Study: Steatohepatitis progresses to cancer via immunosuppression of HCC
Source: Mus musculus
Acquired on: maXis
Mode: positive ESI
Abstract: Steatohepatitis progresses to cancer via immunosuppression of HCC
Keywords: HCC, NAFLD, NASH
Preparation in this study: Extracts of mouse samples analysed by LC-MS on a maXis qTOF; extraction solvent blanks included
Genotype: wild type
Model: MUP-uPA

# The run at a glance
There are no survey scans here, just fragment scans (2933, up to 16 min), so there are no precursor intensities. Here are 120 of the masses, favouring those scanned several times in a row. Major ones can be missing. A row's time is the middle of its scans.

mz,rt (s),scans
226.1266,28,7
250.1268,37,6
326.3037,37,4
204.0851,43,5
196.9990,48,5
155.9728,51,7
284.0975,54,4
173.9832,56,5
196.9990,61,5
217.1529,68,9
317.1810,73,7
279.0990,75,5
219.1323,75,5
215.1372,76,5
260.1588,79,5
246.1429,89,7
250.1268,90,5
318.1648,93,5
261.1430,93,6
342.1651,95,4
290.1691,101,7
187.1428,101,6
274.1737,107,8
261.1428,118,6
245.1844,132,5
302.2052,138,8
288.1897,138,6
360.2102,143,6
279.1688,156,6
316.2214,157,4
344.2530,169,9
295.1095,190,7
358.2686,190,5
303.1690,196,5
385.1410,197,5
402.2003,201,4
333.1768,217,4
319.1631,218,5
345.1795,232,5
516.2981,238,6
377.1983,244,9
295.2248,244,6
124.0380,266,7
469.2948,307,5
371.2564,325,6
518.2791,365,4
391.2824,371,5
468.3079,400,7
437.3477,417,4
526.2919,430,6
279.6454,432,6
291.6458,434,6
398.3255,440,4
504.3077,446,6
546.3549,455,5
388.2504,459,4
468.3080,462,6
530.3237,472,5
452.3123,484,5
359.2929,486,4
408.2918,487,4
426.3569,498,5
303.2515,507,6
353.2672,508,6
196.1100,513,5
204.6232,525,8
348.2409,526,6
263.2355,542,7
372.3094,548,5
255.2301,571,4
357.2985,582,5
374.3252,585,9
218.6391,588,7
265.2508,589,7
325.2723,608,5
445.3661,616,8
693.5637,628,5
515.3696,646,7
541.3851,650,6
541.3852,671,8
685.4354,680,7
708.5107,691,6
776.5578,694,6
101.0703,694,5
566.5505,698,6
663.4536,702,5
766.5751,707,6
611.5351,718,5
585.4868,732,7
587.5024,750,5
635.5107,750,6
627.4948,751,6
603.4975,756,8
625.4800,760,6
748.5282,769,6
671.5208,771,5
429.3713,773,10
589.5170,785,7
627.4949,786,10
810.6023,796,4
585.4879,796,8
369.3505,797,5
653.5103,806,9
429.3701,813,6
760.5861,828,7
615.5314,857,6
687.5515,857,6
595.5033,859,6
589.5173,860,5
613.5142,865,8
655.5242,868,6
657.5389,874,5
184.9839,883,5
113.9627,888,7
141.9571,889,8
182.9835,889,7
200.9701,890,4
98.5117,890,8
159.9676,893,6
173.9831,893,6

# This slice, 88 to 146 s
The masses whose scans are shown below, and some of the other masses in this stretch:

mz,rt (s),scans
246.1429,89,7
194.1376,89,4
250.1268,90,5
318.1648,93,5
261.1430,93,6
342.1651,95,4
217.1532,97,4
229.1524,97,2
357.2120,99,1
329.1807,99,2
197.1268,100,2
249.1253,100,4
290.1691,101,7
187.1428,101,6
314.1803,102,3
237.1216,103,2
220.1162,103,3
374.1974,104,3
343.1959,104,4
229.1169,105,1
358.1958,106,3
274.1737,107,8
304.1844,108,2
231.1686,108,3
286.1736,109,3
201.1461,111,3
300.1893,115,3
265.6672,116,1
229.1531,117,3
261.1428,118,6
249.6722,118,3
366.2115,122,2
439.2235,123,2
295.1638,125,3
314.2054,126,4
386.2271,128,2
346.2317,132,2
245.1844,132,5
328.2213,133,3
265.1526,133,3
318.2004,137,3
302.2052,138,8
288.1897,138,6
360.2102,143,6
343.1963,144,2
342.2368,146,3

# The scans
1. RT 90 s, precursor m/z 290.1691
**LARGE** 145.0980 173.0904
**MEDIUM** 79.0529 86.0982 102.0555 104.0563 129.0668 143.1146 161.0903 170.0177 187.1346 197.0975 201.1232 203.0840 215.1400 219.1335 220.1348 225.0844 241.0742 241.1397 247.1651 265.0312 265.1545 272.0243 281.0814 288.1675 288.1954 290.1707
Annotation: Ion formula probably C12H24N3O5+. This scan alone may not settle the call.

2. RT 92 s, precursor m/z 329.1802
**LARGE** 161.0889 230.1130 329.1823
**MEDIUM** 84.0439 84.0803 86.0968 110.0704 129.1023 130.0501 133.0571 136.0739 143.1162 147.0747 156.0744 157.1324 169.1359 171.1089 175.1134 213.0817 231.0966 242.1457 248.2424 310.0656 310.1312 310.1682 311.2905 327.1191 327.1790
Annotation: Likely formula C14H24N4O5 ([M+H]+, ion C14H25N4O5+). This scan alone may not settle the call. Confidence 0.72.
Possible structures for C14H24N4O5 [M+H]+ (probability): Asn-Val-Pro, CC(C)C(NC(=O)C(N)CC(N)=O)C(=O)N1CCCC1C(=O)O (0.10) | Val-Asn-Pro, CC(C)C(N)C(=O)NC(CC(N)=O)C(=O)N1CCCC1C(=O)O (0.04) | something else (0.86)
Peaks: 84.0439 = C4H6NO+ | 84.0803 = C5H10N+ | 86.0968 = C5H12N+ | 110.0704 = C5H8N3+ | 129.1023 = C6H13N2O+ | 130.0501 = C5H8NO3+ loss of C9H17N3O2 | 136.0739 = C8H10NO+ loss of C6H15N3O4 | 143.1162 = C7H15N2O+ loss of C7H10N2O4 | 147.0747 = C5H11N2O3+ loss of C9H14N2O2 | 156.0744 = C6H10N3O2+ loss of C8H15NO3 | 157.1324 = C8H17N2O+ loss of C6H8N2O4 | 230.1130 = C9H16N3O4+ loss of C5H9NO | 231.0966 = C9H15N2O5+ loss of C5H10N2 | 329.1823 = C14H25N4O5+ (precursor)

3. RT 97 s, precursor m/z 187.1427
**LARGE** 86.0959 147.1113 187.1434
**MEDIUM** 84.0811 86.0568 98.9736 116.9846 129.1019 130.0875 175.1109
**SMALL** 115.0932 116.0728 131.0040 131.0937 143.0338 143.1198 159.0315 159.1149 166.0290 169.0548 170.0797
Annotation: Likely formula C9H18N2O2 ([M+H]+, ion C9H19N2O2+). This scan alone may not settle the call. Confidence 0.71.
Peaks: 84.0811 = C5H10N+ loss of C4H9NO2 | 86.0959 = C5H12N+ loss of C4H7NO2 | 129.1019 = C6H13N2O+ loss of C3H6O | 147.1113 = C6H15N2O2+ loss of C3H4 | 187.1434 = C9H19N2O2+ (precursor)

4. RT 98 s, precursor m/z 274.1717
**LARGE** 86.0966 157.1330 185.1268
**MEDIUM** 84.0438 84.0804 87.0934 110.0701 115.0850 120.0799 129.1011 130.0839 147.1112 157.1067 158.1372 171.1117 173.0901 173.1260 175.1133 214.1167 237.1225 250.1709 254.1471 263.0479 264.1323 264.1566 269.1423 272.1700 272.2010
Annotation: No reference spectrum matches. Formula: undetermined. By mass alone: 86.0966 C5H12N+. Often a marker: 86.0966 (leucine or isoleucine immonium); isomers are possible.

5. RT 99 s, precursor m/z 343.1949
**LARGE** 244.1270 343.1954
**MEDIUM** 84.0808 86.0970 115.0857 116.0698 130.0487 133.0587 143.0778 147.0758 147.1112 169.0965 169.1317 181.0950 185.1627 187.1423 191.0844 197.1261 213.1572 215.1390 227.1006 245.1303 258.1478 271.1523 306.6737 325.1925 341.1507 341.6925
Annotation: Tentatively Val-Pro-Gln, CC(C)C(N)C(=O)N1CCCC1C(=O)NC(CCC(N)=O)C(=O)O or a related isomer (C15H26N4O5, [M+H]+). Confidence 0.63.
Peaks: 84.0808 = C5H10N+ | 86.0970 = C5H12N+ | 115.0857 = C5H11N2O+ | 116.0698 = C5H10NO2+ | 130.0487 = C5H8NO3+ | 133.0587 = C4H9N2O3+ | 147.0758 = C5H11N2O3+ loss of C10H16N2O2 | 147.1112 = C6H15N2O2+ loss of C9H12N2O3 | 169.0965 = C8H13N2O2+ loss of C7H14N2O3 | 169.1317 = C9H17N2O+ loss of C6H10N2O4 | 181.0950 = C9H13N2O2+ loss of C6H14N2O3 | 185.1627 = C10H21N2O+ loss of C5H6N2O4 | 187.1423 = C9H19N2O2+ loss of C6H8N2O3 | 197.1261 = C10H17N2O2+ loss of C5H10N2O3 | 213.1572 = C11H21N2O2+ loss of C4H6N2O3 | 215.1390 = C10H19N2O3+ loss of C5H8N2O2 | 227.1006 = C10H15N2O4+ loss of C5H12N2O | 244.1270 = C10H18N3O4+ loss of C5H9NO | 343.1954 = C15H27N4O5+ (precursor)

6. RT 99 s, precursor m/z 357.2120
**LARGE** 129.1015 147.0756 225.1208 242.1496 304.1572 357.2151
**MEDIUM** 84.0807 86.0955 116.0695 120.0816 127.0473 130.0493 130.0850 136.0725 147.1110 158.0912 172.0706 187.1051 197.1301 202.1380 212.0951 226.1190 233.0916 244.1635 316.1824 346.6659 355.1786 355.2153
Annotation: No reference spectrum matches. Formula: undetermined. By mass alone: 116.0695 C5H10NO2+, 86.0955 C5H12N+, 84.0807 C5H10N+. Often a marker: 84.0807 (lysine or pipecolate immonium); isomers are possible.

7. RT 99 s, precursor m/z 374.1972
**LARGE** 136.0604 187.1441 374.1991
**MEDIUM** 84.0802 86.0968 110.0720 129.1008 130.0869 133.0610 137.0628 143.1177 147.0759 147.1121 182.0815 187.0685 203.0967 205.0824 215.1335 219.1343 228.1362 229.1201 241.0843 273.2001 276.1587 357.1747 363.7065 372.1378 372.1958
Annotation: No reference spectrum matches. Formula: undetermined. By mass alone: 130.0869 C6H12NO2+, 86.0968 C5H12N+, 84.0802 C5H10N+. Often a marker: 86.0968 (leucine or isoleucine immonium), 84.0802 (lysine or pipecolate immonium); isomers are possible.

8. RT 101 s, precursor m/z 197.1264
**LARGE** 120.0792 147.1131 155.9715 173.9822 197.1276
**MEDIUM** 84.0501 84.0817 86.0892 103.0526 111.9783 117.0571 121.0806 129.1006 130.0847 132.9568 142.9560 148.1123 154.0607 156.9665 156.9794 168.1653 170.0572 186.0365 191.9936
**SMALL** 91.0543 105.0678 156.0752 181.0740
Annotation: Ion formula probably C10H17N2O2+. This scan alone may not settle the call.

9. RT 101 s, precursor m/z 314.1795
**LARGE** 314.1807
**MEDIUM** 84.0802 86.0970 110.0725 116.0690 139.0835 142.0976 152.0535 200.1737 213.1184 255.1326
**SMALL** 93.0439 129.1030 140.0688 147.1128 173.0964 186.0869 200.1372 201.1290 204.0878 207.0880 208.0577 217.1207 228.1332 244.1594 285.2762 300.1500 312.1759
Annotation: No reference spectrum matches. Formula: undetermined. By mass alone: 116.0690 C5H10NO2+, 86.0970 C5H12N+, 84.0802 C5H10N+. Often a marker: 86.0970 (leucine or isoleucine immonium), 84.0802 (lysine or pipecolate immonium); isomers are possible.

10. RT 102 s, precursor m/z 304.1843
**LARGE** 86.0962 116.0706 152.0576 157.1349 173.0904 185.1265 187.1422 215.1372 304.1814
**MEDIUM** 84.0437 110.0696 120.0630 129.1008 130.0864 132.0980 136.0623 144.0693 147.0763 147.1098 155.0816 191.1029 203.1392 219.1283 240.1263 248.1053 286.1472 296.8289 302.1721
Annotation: Ion formula probably C13H26N3O5+. This scan alone may not settle the call. Confidence 0.72.
Possible structures for C13H25N3O5 [M+H]+ (probability): Ala-Leu-Thr, CC(C)CC(NC(=O)C(C)N)C(=O)NC(C(=O)O)C(C)O (0.08) | Ala-Ile-Thr, CCC(C)C(NC(=O)C(C)N)C(=O)NC(C(=O)O)C(C)O (0.04) | something else (0.88)
Peaks: 84.0437 = C4H6NO+ | 86.0962 = C5H12N+ | 110.0696 = C5H8N3+ loss of C8H18O5 | 116.0706 = C5H10NO2+ loss of C8H16N2O3 | 129.1008 = C6H13N2O+ loss of C7H13NO4 | 130.0864 = C6H12NO2+ loss of C7H14N2O3 | 147.0763 = C5H11N2O3+ loss of C8H15NO2 | 155.0816 = C7H11N2O2+ loss of C6H15NO3 | 173.0904 = C7H13N2O3+ loss of C6H13NO2 | 185.1265 = C9H17N2O2+ loss of C4H9NO3 | 187.1422 = C9H19N2O2+ loss of C4H7NO3 | 191.1029 = C7H15N2O4+ loss of C6H11NO | 203.1392 = C9H19N2O3+ loss of C4H7NO2 | 215.1372 = C10H19N2O3+ loss of C3H7NO2 | 304.1814 = C13H26N3O5+ (precursor)

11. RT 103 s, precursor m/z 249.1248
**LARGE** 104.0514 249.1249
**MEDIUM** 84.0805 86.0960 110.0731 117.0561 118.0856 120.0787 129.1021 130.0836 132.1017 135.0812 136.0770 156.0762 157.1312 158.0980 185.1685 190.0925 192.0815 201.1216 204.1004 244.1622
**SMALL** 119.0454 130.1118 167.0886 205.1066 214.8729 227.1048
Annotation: Tentatively met-val, CSCCC(N)C(=O)NC(C(=O)O)C(C)C or a related isomer (C10H20N2O3S, [M+H]+). Confidence 0.58. Likely class: Carboxylic acids and derivatives.
Possible structures for C10H20N2O3S [M+H]+ (probability): met-val, CSCCC(N)C(=O)NC(C(=O)O)C(C)C (0.20) | something else (0.80)
Peaks: 84.0805 = C5H10N+ loss of C5H11NO3S | 86.0960 = C5H12N+ loss of C5H9NO3S | 104.0514 = C4H10NS+ loss of C6H11NO3 | 118.0856 = C5H12NO2+ loss of C5H9NOS | 119.0454 = C3H7N2O3+ loss of C7H14S | 120.0787 = C8H10N+ | 129.1021 = C6H13N2O+ loss of C4H8O2S | 132.1017 = C6H14NO2+ loss of C4H7NOS | 136.0770 = C5H14NOS+ loss of C5H7NO2 | 157.1312 = C8H17N2O+ loss of C2H4O2S | 158.0980 = C8H16NS+ loss of C2H5NO3 | 201.1216 = C9H17N2O3+ loss of CH4S | 249.1249 = C10H21N2O3S+ (precursor)

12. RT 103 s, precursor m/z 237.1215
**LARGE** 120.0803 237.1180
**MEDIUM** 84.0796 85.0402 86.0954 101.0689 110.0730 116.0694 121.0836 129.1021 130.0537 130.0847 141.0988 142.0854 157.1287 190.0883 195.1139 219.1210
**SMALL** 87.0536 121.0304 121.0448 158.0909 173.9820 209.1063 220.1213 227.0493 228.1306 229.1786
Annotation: Ion formula probably C12H17N2O3+. Confidence 0.55. Likely class: Carboxylic acids and derivatives.
Peaks: 84.0796 = C5H10N+ loss of C7H7NO3 | 85.0402 = C3H5N2O+ loss of C9H12O2 | 86.0954 = C5H12N+ loss of C7H5NO3 | 87.0536 = C3H7N2O+ loss of C9H10O2 | 101.0689 = C4H9N2O+ loss of C8H8O2 | 116.0694 = C5H10NO2+ loss of C7H7NO | 120.0803 = C8H10N+ loss of C4H7NO3 | 129.1021 = C6H13N2O+ loss of C6H4O2 | 130.0847 = C6H12NO2+ loss of C6H5NO | 142.0854 = C7H12NO2+ loss of C5H5NO

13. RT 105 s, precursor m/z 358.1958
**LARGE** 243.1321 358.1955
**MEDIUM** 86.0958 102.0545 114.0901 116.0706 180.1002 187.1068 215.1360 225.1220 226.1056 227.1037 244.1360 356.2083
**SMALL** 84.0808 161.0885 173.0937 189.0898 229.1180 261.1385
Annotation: Likely formula C16H27N3O6 ([M+H]+, ion C16H28N3O6+). Confidence 0.96. Likely class: Carboxylic acids and derivatives.
Possible structures for C16H27N3O6 [M+H]+ (probability): NCCCCCC(=O)NC(CCC(=O)O)C(=O)N1CCCC1C(=O)O (in silico) (0.17) | something else (0.83)
Peaks: 84.0808 = C5H10N+ | 86.0958 = C5H12N+ | 102.0545 = C4H8NO2+ | 114.0901 = C6H12NO+ | 116.0706 = C5H10NO2+ | 180.1002 = C10H14NO2+ loss of C6H14N2O4 | 187.1068 = C8H15N2O3+ loss of C8H13NO3 | 215.1360 = C10H19N2O3+ loss of C6H9NO3 | 225.1220 = C11H17N2O3+ loss of C5H11NO3 | 226.1056 = C11H16NO4+ loss of C5H12N2O2 | 243.1321 = C11H19N2O4+ loss of C5H9NO2 | 358.1955 = C16H28N3O6+ (precursor)

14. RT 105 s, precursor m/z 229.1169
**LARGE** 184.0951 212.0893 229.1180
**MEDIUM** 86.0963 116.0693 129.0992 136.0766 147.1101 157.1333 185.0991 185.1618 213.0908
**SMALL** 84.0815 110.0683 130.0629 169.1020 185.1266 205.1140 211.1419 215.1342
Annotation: Likely formula C10H16N2O4 ([M+H]+, ion C10H17N2O4+). Confidence 0.90. Likely class: Carboxylic acids and derivatives.
Possible structures for C10H16N2O4 [M+H]+ (probability): NC(=O)CCCC(=O)N1CCCC1C(=O)O (in silico) (0.22) | CC(CC(N)=O)C(=O)N1CCCC1C(=O)O (0.05) | something else (0.73)
Peaks: 84.0815 = C5H10N+ loss of C5H7NO4 | 86.0963 = C5H12N+ loss of C5H5NO4 | 116.0693 = C5H10NO2+ loss of C5H7NO2 | 157.1333 = C8H17N2O+ loss of C2O3 | 184.0951 = C9H14NO3+ loss of CH3NO | 185.1266 = C9H17N2O2+ loss of CO2 | 212.0893 = C10H14NO4+ loss of NH3 | 229.1180 = C10H17N2O4+ (precursor)

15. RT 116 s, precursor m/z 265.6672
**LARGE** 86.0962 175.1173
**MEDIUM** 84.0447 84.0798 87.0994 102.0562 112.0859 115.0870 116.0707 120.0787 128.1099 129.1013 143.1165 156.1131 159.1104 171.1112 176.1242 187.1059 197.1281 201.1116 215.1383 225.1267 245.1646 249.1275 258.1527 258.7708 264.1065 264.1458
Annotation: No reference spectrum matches. Formula: undetermined.

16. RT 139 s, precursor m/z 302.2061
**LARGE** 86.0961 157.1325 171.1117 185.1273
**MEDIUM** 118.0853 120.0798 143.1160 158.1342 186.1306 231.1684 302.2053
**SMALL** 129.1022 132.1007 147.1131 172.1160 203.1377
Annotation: Likely formula C14H27N3O4 ([M+H]+, ion C14H28N3O4+). Confidence 0.73.
Peaks: 86.0961 = C5H12N+ | 118.0853 = C5H12NO2+ loss of C9H16N2O2 | 120.0798 = C8H10N+ | 129.1022 = C6H13N2O+ loss of C8H15NO3 | 132.1007 = C6H14NO2+ loss of C8H14N2O2 | 143.1160 = C7H15N2O+ loss of C7H13NO3 | 157.1325 = C8H17N2O+ loss of C6H11NO3 | 171.1117 = C8H15N2O2+ loss of C6H13NO2 | 185.1273 = C9H17N2O2+ loss of C5H11NO2 | 203.1377 = C9H19N2O3+ loss of C5H9NO | 231.1684 = C11H23N2O3+ loss of C3H5NO | 302.2053 = C14H28N3O4+ (precursor)

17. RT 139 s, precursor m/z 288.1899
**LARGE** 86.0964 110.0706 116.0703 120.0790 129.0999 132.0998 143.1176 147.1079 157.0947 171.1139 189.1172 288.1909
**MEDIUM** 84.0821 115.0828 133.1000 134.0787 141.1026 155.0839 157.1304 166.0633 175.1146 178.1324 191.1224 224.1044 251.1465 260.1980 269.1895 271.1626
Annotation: Ion formula probably C13H26N3O4+. This scan alone may not settle the call. Confidence 0.62.
Possible structures for C13H25N3O4 [M+H]+ (probability): Ile-Gly-Val, CCC(C)C(N)C(=O)NCC(=O)NC(C(=O)O)C(C)C (0.07) | Gly-Ile-Val, CCC(C)C(NC(=O)CN)C(=O)NC(C(=O)O)C(C)C (0.05) | Gly-Leu-Val, CC(C)CC(NC(=O)CN)C(=O)NC(C(=O)O)C(C)C (0.03) | Leu-Gly-Val, CC(C)CC(N)C(=O)NCC(=O)NC(C(=O)O)C(C)C (0.03) | something else (0.82)
Peaks: 86.0964 = C5H12N+ | 110.0706 = C5H8N3+ loss of C8H18O4 | 116.0703 = C5H10NO2+ loss of C8H16N2O2 | 120.0790 = C8H10N+ | 129.0999 = C6H13N2O+ loss of C7H13NO3 | 132.0998 = C6H14NO2+ loss of C7H12N2O2 | 133.1000 = C10H13+ | 134.0787 = C5H12NO3+ loss of C8H14N2O | 141.1026 = C7H13N2O+ loss of C6H13NO3 | 143.1176 = C7H15N2O+ loss of C6H11NO3 | 155.0839 = C12H11+ | 157.0947 = C7H13N2O2+ loss of C6H13NO2 | 178.1324 = C10H16N3+ | 271.1626 = C13H23N2O4+ loss of NH3 | 288.1909 = C13H26N3O4+ (precursor)

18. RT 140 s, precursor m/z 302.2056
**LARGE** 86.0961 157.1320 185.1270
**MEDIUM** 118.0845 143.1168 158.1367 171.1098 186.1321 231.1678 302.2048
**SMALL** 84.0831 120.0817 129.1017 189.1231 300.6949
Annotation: Likely formula C14H27N3O4 ([M+H]+, ion C14H28N3O4+). Confidence 0.72.
Peaks: 86.0961 = C5H12N+ | 118.0845 = C5H12NO2+ loss of C9H16N2O2 | 143.1168 = C7H15N2O+ loss of C7H13NO3 | 157.1320 = C8H17N2O+ loss of C6H11NO3 | 185.1270 = C9H17N2O2+ loss of C5H11NO2 | 231.1678 = C11H23N2O3+ loss of C3H5NO | 302.2048 = C14H28N3O4+ (precursor)

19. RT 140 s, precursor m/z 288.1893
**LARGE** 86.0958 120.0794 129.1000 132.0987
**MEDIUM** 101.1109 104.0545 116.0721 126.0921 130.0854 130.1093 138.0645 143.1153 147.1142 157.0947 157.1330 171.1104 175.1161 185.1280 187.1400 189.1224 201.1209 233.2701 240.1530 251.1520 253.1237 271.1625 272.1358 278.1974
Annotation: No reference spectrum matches. Ranked ion formulas (unconfirmed): C13H26N3O4+ 0.71. If right, neutral C13H25N3O4, [M+H]+. Assuming C13H26N3O4+: assigned product ions: 271.1625 C13H23N2O4+, 201.1209 C9H17N2O3+, 189.1224 C8H17N2O3+, 185.1280 C9H17N2O2+, 171.1104 C8H15N2O2+, 157.1330 C8H17N2O+, 157.0947 C7H13N2O2+, 147.1142 C11H15+, 138.0645 C6H8N3O+, 130.0854 C6H12NO2+, 129.1000 C6H13N2O+, 120.0794 C8H10N+, 86.0958 C5H12N+. Precursor loses NH3 to 271.1625.

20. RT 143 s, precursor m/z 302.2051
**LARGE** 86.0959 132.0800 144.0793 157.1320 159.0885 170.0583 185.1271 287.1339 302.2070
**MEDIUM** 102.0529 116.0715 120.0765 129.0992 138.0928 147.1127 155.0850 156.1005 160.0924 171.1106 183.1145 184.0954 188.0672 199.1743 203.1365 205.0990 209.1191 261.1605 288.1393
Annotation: Likely formula C14H27N3O4 ([M+H]+, ion C14H28N3O4+). This scan alone may not settle the call. Confidence 0.86.
Possible structures for C14H27N3O4 [M+H]+ (probability): Ala-Leu-Val, CC(C)CC(NC(=O)C(C)N)C(=O)NC(C(=O)O)C(C)C (0.15) | Ala-Ile-Val, CCC(C)C(NC(=O)C(C)N)C(=O)NC(C(=O)O)C(C)C (0.08) | Ala-Val-Leu, CC(C)CC(NC(=O)C(NC(=O)C(C)N)C(C)C)C(=O)O (0.03) | something else (0.74)
Peaks: 86.0959 = C5H12N+ | 102.0529 = C4H8NO2+ | 120.0765 = C3H10N3O2+ loss of C11H18O2 | 132.0800 = C9H10N+ | 144.0793 = C10H10N+ | 147.1127 = C6H15N2O2+ loss of C8H13NO2 | 155.0850 = C12H11+ | 156.1005 = C8H14NO2+ loss of C6H14N2O2 | 157.1320 = C8H17N2O+ loss of C6H11NO3 | 171.1106 = C8H15N2O2+ loss of C6H13NO2 | 184.0954 = C9H14NO3+ loss of C5H14N2O | 185.1271 = C9H17N2O2+ loss of C5H11NO2 | 203.1365 = C9H19N2O3+ loss of C5H9NO | 302.2070 = C14H28N3O4+ (precursor)

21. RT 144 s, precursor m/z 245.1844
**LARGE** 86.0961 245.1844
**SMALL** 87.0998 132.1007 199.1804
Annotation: Likely formula C12H24N2O3 ([M+H]+, ion C12H25N2O3+). Confidence 0.99. Likely class: Carboxylic acids and derivatives.
Possible structures for C12H24N2O3 [M+H]+ (probability): Isoleucylisoleucine, CCC(C)C(N)C(=O)NC(C(=O)O)C(C)CC (0.06) | Leucylleucine, CC(C)CC(N)C(=O)NC(CC(C)C)C(=O)O (0.05) | H-Leu-Ile-OH, CCC(C)C(NC(=O)C(N)CC(C)C)C(=O)O (0.05) | H-Ile-Leu-OH, CCC(C)C(N)C(=O)NC(CC(C)C)C(=O)O (0.04) | something else (0.80)
Peaks: 86.0961 = C5H12N+ loss of C7H13NO3 | 132.1007 = C6H14NO2+ loss of C6H11NO | 199.1804 = C11H23N2O+ loss of CH2O2 | 245.1844 = C12H25N2O3+ (precursor)

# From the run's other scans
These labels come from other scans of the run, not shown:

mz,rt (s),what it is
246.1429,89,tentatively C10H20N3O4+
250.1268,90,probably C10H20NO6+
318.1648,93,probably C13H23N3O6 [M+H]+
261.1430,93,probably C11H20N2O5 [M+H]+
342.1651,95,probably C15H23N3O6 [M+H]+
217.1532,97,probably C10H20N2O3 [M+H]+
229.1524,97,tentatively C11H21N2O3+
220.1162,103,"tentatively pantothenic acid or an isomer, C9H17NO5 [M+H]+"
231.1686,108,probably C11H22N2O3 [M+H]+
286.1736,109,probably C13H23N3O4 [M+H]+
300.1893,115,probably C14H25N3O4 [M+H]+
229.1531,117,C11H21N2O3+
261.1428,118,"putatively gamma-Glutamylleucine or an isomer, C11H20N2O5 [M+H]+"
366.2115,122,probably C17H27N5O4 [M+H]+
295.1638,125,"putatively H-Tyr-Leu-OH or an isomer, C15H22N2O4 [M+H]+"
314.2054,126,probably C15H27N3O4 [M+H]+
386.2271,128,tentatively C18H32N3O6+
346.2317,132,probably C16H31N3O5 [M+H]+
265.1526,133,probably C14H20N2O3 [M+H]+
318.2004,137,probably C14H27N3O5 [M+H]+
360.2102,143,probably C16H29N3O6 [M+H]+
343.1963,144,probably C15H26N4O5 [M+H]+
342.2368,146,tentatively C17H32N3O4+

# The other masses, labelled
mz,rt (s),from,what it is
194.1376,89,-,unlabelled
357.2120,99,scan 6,unlabelled
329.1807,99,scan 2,probably C14H24N4O5 [M+H]+
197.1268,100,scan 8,tentatively C10H17N2O2+
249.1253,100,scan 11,"tentatively met-val or an isomer, C10H20N2O3S [M+H]+"
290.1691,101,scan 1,tentatively C12H24N3O5+
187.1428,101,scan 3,probably C9H18N2O2 [M+H]+
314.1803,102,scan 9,unlabelled
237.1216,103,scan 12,tentatively C12H17N2O3+
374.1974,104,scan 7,unlabelled
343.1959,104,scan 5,"tentatively Val-Pro-Gln or an isomer, C15H26N4O5 [M+H]+"
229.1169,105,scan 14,probably C10H16N2O4 [M+H]+
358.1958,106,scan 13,probably C16H27N3O6 [M+H]+
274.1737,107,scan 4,unlabelled
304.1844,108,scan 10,tentatively C13H26N3O5+
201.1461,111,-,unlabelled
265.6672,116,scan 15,unlabelled
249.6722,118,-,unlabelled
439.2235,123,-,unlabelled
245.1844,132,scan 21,probably C12H24N2O3 [M+H]+
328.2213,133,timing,probably [M+H-H2O]+ of the molecule that gives 346.2317 (C16H31N3O5)
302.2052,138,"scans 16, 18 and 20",probably C14H27N3O4 [M+H]+
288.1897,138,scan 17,tentatively C13H26N3O4+

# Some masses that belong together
- At 132 s, 2 masses probably come from one molecule, C16H31N3O5: 346.2317 [M+H]+ and 328.2213 [M+H-H2O]+.